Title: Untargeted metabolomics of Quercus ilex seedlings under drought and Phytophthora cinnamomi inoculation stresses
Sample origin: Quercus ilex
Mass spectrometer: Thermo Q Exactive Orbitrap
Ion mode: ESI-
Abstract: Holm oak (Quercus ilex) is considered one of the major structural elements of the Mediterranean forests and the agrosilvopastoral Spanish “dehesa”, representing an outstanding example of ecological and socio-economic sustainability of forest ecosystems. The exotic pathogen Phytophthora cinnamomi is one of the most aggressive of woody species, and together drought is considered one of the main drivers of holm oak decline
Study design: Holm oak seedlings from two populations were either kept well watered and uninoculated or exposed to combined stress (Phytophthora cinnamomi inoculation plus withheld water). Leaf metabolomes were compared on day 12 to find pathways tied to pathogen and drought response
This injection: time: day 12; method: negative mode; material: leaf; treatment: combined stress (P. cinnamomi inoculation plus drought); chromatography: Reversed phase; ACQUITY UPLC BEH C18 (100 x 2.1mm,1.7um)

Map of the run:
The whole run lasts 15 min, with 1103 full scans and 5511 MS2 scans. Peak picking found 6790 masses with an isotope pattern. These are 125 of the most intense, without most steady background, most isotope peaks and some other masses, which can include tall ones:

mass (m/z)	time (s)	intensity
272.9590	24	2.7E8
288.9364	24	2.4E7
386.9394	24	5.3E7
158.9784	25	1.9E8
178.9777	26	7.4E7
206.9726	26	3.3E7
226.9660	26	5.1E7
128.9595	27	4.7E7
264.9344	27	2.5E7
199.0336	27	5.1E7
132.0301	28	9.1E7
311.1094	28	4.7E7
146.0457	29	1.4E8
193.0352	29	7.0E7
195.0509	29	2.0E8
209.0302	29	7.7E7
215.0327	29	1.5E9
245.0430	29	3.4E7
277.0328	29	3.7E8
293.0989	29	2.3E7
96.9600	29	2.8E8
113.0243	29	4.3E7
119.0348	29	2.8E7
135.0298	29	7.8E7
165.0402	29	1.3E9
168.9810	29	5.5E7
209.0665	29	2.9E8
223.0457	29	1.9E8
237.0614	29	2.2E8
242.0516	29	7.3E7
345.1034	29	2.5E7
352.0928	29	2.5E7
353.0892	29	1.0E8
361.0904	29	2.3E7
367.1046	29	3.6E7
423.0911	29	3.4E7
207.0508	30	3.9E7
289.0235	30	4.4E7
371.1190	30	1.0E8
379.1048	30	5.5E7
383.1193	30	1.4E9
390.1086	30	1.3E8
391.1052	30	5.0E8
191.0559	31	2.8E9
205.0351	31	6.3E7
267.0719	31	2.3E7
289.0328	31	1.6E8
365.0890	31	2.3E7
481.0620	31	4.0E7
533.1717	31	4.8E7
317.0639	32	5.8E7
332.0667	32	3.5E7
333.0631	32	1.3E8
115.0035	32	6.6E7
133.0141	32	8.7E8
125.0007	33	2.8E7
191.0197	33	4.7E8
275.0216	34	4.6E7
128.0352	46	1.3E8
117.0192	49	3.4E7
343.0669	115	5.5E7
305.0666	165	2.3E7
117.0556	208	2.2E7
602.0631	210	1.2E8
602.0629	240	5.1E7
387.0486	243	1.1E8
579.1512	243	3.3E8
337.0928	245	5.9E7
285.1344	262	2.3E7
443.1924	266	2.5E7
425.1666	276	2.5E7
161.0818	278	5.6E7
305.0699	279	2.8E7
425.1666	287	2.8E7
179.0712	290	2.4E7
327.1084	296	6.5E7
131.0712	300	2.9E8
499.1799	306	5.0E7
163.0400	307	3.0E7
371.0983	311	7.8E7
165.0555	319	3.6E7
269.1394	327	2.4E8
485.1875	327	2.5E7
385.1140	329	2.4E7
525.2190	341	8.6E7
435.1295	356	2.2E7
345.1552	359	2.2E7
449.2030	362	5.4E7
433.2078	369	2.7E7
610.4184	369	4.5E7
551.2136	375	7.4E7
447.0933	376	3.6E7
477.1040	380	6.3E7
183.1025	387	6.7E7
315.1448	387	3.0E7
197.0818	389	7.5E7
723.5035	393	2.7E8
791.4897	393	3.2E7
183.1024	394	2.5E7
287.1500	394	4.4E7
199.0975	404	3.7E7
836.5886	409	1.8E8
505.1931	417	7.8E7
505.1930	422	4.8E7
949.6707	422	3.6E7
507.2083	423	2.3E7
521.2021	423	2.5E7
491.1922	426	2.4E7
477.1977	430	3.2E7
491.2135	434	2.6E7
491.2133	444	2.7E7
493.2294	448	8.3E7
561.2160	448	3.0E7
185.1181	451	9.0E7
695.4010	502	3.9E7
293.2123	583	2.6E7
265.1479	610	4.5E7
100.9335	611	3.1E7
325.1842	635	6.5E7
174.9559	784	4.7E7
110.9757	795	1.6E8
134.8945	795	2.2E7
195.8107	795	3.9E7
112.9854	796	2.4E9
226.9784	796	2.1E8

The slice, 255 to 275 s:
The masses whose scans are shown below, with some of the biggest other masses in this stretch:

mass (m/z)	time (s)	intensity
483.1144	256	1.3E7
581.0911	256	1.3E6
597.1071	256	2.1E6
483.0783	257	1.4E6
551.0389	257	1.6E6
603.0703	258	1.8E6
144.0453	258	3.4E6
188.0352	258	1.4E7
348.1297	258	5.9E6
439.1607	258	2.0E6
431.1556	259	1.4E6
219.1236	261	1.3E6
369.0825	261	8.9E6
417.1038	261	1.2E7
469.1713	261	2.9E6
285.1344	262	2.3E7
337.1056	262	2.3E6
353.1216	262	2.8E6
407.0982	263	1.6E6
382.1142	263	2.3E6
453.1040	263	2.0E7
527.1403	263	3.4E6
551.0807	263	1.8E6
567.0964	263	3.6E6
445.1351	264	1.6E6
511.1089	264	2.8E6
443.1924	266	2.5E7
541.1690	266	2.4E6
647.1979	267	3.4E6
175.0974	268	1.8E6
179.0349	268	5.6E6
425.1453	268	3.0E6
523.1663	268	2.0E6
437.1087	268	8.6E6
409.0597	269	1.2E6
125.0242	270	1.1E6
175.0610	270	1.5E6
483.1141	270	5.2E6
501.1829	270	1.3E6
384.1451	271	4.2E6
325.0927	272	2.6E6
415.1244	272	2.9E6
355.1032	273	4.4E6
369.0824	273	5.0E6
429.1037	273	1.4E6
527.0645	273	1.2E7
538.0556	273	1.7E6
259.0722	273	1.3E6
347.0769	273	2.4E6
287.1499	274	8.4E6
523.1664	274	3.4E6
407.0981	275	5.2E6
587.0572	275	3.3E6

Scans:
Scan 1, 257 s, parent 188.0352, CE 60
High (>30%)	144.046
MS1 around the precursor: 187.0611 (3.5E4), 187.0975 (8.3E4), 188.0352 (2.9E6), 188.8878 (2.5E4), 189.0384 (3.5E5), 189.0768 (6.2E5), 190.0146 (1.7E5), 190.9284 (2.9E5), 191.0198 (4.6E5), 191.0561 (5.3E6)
C10H6NO3-; most likely C10H7NO3 as [M-H]-. No structure assigned. (p = 0.99).
Candidates for C10H7NO3 [M-H]-, with the chance of each:
  Kynurenic acid, O=C(O)c1cc(=O)c2ccccc2[nH]1, p=32%
  5-phenyl-1,2-oxazole-4-carboxylic acid, O=C(O)c1cnoc1-c1ccccc1, p=14%
  5-phenyl-1,2-oxazole-3-carboxylic acid, O=C(O)c1cc(-c2ccccc2)on1, p=5%
  other, p=49%

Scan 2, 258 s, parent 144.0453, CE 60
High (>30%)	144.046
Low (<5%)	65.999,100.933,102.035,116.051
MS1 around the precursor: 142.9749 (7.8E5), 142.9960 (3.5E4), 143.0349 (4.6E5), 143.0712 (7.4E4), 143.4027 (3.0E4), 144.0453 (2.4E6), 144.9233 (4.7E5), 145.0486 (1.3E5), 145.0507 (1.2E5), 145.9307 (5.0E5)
Comes out with scan 1, whose fragments include this mass, so it may be a piece broken off in the ion source. From this scan alone: C9H6NO-; most likely C9H7NO as [M-H]-. No structure assigned. (p = 0.98).
Candidates for C9H7NO [M-H]-, with the chance of each:
  Benzoylacetonitrile, N#CCC(=O)c1ccccc1, p=29%
  4-Hydroxyquinoline, Oc1ccnc2ccccc12, p=10%
  other, p=61%

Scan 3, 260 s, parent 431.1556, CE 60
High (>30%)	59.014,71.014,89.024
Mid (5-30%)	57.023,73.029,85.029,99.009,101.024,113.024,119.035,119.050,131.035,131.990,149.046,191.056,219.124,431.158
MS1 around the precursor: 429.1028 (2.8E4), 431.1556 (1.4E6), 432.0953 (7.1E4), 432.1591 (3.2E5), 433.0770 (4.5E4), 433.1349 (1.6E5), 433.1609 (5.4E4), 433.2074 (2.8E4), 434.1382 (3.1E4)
osmanthuside H, C19H28O11, [M-H]-, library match (level 2). SMILES OCC1(O)COC(OCC2OC(OCCc3ccc(O)cc3)C(O)C(O)C2O)C1O Ambiguous: Darendoside A (OCC1OC(OCCc2ccc(O)cc2)C(OC2OCC(O)(CO)C2O)C(O)C1O) fits too. (Organooxygen compounds)

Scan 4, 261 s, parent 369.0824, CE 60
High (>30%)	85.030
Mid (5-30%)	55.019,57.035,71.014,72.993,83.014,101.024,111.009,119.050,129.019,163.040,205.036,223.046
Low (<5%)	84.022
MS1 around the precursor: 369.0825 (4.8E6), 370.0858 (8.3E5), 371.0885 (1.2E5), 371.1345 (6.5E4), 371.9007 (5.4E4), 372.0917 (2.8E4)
C16H17O10-; most likely C16H18O10 as [M-H]-. No structure assigned. (p = 0.98).
Candidates for C16H18O10 [M-H]-, with the chance of each:
  COC(C(O)C(=O)O)C(O)C(OC(=O)C=Cc1ccc(O)cc1)C(=O)O (in silico), p=9%
  COC(C(OC(=O)C=Cc1ccc(O)cc1)C(=O)O)C(O)C(O)C(=O)O (in silico), p=4%
  other, p=87%

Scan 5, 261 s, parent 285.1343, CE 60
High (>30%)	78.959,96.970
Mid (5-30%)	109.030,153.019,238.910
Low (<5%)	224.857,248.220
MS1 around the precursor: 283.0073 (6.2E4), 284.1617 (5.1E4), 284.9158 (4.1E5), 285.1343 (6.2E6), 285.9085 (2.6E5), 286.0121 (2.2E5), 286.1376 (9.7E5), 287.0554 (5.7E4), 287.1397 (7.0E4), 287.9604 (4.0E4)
The ion is C14H21O6-. A better scan would help confirm this. Some main peaks are unassigned, so the spectrum may be mixed.

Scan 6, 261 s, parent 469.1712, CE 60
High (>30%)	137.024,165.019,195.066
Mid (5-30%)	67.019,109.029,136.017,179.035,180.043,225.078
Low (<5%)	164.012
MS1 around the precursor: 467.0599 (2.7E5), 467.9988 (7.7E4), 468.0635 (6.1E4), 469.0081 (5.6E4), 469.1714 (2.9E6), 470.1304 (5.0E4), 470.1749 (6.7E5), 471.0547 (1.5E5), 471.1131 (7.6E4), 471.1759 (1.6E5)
Peaks explained: 195.066 C10H11O4-, 165.019 C8H5O4-, 137.024 C7H5O3-, 109.029 C6H5O2-. C22H29O11-; most likely C22H30O11 as [M-H]-. No structure assigned. (p = 0.91).
Candidates for C22H30O11 [M-H]-, with the chance of each:
  COc1cc(C(O)C(CO)Oc2c(OC)cc(C(O)C(O)CO)cc2OC)cc(OC)c1O (in silico), p=19%
  other, p=81%

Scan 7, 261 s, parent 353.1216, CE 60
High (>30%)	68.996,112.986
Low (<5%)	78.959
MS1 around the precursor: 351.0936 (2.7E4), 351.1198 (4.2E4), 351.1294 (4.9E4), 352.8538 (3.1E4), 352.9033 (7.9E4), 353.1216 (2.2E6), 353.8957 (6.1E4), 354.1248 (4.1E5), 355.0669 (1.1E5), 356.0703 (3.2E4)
Ion formula probably C15H22NaO8-. Another ion of the same compound would help confirm this. (p = 0.84)

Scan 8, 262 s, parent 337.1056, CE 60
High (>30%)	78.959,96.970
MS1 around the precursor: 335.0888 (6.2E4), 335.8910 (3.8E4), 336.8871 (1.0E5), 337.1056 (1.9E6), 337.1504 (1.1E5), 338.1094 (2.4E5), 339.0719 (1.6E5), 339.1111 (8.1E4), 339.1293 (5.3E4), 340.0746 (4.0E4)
Fragments: 96.970 H2O4P-, 78.959 O3P-. C13H22O8P-; most likely C13H23O8P as [M-H]-. No structure assigned. (p = 0.74)

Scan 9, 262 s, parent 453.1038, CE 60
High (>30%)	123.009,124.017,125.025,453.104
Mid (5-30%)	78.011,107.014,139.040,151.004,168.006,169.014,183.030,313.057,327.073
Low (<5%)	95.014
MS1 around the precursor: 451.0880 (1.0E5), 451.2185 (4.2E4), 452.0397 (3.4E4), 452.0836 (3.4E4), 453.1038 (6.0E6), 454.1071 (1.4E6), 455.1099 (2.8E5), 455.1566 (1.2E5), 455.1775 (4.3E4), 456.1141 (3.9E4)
Assigned product ions: 313.057 C13H13O9-, 169.014 C7H5O5-, 125.025 C6H5O3-. The ion is C20H21O12-. (p = 1.00) Class: Organooxygen compounds.

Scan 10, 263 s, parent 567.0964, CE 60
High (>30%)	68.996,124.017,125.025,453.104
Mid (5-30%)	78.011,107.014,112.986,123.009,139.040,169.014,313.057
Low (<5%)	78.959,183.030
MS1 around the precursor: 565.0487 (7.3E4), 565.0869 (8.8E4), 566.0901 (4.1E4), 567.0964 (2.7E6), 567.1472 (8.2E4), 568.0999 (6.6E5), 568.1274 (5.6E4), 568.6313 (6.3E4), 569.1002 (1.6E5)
The ion is C22H22F3O14-. (p = 0.98) Class: Organooxygen compounds. Another ion of the same compound would help confirm this.

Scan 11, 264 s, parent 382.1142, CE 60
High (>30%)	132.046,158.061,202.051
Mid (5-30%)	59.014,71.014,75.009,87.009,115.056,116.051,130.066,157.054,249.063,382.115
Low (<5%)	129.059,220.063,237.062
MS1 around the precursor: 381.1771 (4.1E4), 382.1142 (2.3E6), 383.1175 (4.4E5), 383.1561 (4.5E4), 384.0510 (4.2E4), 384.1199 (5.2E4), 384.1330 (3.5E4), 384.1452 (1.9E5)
C17H20NO9-; most likely C17H21NO9 as [M-H]-. No structure assigned. (p = 0.99).
Candidates for C17H21NO9 [M-H]-, with the chance of each:
  O=C(O)C(Cc1c[nH]c2ccc(O)cc12)OC1OC(CO)C(O)C(O)C1O (in silico), p=9%
  O=C(O)C(CC1C(=O)Nc2ccccc21)OC1OC(CO)C(O)C(O)C1O (in silico), p=3%
  other, p=88%

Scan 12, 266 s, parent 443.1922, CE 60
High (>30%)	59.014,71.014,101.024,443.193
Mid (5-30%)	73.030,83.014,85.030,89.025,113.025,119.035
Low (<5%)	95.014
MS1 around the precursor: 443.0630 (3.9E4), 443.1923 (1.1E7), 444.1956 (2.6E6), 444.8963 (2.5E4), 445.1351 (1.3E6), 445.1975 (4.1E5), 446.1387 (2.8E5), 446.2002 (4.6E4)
The ion is C21H31O10-. (p = 1.00)

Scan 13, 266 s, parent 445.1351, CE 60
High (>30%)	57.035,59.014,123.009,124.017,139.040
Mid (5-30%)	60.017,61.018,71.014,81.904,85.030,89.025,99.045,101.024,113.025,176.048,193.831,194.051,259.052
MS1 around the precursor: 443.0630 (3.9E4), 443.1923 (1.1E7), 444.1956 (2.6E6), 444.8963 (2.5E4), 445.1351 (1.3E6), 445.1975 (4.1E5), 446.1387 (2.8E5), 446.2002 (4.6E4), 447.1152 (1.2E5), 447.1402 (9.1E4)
The ion is C19H25O12-. (p = 1.00)

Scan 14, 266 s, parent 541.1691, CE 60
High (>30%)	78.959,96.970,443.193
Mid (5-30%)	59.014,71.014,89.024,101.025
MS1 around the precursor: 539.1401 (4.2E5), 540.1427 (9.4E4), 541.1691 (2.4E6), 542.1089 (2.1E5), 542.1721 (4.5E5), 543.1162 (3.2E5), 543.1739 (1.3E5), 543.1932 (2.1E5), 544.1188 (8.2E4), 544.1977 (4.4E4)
Ion formula probably C21H34O14P-. (p = 0.77)

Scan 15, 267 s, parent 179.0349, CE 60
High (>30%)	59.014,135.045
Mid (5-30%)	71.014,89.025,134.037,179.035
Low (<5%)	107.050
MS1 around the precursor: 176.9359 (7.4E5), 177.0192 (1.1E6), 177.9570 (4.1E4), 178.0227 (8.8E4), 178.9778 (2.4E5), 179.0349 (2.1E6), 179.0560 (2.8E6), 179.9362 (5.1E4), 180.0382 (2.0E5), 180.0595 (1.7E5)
The ion is C9H7O4-. (p = 1.00)

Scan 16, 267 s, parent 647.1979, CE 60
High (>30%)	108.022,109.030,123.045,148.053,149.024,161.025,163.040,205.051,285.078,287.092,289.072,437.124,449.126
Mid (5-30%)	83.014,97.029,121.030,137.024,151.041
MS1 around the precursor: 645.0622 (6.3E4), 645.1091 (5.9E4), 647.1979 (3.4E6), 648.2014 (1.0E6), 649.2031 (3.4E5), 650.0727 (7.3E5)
Peaks explained: 437.124 C24H21O8-, 109.030 C6H5O2-. C31H35O15-; most likely C31H36O15 as [M-H]-. No structure assigned. (p = 0.97)

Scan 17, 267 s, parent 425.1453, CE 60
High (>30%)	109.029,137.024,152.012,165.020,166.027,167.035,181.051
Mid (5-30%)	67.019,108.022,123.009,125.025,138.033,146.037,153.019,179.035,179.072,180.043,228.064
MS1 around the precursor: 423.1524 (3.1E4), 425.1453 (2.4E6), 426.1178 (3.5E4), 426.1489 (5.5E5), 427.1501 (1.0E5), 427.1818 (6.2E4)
The ion is C20H25O10-. (p = 0.99)

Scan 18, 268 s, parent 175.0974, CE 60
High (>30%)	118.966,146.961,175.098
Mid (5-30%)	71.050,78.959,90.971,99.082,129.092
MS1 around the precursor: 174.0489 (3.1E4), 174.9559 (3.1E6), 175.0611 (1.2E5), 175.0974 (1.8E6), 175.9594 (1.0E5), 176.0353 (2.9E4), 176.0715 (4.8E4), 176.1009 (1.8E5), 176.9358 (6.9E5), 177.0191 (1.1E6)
Ion formula probably C8H15O4-. Some main peaks are unassigned, so the spectrum may be mixed. The spectrum may be mixed.

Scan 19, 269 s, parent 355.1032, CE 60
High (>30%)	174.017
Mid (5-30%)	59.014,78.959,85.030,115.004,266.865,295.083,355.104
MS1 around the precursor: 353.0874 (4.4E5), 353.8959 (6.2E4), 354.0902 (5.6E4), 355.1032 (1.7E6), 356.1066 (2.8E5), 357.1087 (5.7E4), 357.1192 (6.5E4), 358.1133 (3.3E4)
Assigned ions: 295.083 C14H15O7-, 115.004 C4H3O4-, 85.030 C4H5O2-, 59.014 C2H3O2-. Ion formula probably C16H19O9-. (p = 0.78)

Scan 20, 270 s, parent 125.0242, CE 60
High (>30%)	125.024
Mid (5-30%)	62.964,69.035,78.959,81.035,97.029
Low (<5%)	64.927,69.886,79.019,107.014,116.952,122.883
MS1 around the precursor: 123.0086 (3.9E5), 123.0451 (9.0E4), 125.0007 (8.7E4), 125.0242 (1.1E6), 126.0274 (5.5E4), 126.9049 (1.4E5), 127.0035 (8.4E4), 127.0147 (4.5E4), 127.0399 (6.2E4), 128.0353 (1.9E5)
The ion is C6H5O3-. (p = 1.00) Class: Phenols. Possibly formed in the source.

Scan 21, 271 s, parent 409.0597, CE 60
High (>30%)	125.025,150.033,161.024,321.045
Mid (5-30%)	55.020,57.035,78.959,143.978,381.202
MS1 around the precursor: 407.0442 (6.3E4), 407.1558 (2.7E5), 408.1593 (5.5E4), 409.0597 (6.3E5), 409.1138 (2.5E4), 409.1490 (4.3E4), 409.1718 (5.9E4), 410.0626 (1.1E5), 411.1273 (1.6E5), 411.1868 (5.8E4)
The ion is C18H17O9S-. A better scan would help confirm this. (p = 0.93)

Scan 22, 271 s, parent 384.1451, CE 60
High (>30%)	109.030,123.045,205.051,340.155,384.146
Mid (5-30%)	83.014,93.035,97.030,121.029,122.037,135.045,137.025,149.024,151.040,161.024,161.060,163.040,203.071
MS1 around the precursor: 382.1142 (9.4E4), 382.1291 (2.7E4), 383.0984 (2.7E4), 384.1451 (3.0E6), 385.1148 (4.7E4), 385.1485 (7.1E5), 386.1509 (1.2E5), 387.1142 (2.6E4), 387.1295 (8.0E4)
Peaks explained: 340.155 C20H22NO4-, 123.045 C7H7O2-, 109.030 C6H5O2-. C21H22NO6-; most likely C21H23NO6 as [M-H]-. No structure assigned. (p = 0.87)

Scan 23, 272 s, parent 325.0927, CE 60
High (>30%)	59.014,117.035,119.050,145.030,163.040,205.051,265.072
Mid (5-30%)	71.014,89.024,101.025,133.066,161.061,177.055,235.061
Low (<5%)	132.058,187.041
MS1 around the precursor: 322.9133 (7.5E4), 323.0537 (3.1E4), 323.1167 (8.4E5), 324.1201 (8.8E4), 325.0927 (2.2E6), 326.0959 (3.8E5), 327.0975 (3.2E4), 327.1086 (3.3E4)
The ion is C15H17O8-. (p = 1.00) Class: Cinnamic acids and derivatives.

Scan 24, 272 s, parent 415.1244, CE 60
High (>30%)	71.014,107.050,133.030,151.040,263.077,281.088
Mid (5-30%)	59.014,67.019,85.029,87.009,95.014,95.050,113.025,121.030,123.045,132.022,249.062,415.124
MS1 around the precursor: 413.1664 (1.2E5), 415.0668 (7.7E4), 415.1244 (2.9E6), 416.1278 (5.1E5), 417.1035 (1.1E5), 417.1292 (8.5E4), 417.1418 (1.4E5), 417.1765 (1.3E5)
Assigned ions: 281.088 C10H17O9-, 151.040 C8H7O3-, 133.030 C8H5O2-. The ion is C18H23O11-. (p = 0.99)

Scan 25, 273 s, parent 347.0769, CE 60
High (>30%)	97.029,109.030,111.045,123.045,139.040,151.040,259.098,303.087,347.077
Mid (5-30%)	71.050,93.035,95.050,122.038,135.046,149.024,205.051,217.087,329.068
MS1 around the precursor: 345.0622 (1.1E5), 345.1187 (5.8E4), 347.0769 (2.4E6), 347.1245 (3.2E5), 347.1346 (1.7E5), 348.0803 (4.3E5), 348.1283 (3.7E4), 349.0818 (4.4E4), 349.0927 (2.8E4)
Peaks explained: 123.045 C7H7O2-, 109.030 C6H5O2-. The ion is C17H15O8-. (p = 1.00) Class: Flavonoids.

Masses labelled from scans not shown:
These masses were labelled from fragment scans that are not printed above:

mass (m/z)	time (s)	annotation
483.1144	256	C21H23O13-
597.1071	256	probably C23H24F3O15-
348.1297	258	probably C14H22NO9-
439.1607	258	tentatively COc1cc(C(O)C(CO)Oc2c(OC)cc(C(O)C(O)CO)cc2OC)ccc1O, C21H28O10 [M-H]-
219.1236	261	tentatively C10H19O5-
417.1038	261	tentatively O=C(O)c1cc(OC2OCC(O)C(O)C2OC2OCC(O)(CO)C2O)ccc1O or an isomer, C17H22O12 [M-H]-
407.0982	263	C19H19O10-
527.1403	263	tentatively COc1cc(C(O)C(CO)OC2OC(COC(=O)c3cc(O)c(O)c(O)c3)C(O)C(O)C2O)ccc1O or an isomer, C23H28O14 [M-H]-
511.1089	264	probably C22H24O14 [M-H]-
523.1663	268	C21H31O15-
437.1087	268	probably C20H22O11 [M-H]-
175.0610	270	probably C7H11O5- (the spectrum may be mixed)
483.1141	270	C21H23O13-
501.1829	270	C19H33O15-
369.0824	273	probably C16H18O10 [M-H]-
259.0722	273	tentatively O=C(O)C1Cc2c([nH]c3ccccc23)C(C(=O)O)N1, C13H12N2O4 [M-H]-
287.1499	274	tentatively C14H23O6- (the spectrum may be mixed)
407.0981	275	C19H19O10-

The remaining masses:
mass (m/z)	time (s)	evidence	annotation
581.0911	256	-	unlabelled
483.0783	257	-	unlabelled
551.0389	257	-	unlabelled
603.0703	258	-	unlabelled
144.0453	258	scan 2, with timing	C9H6NO-, probably an in-source fragment of the molecule that gives 188.0352 (C10H7NO3)
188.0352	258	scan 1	probably C10H7NO3 [M-H]-
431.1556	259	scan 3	putatively osmanthuside H or an isomer, C19H28O11 [M-H]-
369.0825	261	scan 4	probably C16H18O10 [M-H]-
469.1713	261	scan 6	probably C22H30O11 [M-H]-
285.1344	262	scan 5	probably C14H21O6- (the spectrum may be mixed)
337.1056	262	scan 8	probably C13H23O8P [M-H]-
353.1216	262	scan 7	tentatively C15H22NaO8-
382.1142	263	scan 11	probably C17H21NO9 [M-H]-
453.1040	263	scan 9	C20H21O12-
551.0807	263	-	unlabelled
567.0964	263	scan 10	probably C22H22F3O14-
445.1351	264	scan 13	C19H25O12-
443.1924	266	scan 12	C21H31O10-
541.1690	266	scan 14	tentatively C21H34O14P-
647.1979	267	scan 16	probably C31H36O15 [M-H]-
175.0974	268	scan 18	tentatively C8H15O4- (the spectrum may be mixed)
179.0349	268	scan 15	C9H7O4-
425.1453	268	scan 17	C20H25O10-
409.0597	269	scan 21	probably C18H17O9S-
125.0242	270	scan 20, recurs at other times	C6H5O3- (perhaps background, or a peak's tail)
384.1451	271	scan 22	probably C21H23NO6 [M-H]-
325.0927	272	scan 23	C15H17O8-
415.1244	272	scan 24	C18H23O11-
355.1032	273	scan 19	tentatively C16H19O9-
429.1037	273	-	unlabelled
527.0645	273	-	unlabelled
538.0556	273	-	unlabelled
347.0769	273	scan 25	C17H15O8-
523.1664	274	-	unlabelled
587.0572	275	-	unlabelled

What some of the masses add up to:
- At 258 s, 2 masses probably come from one molecule, C10H7NO3: 188.0352 [M-H]- and 144.0453 fragment.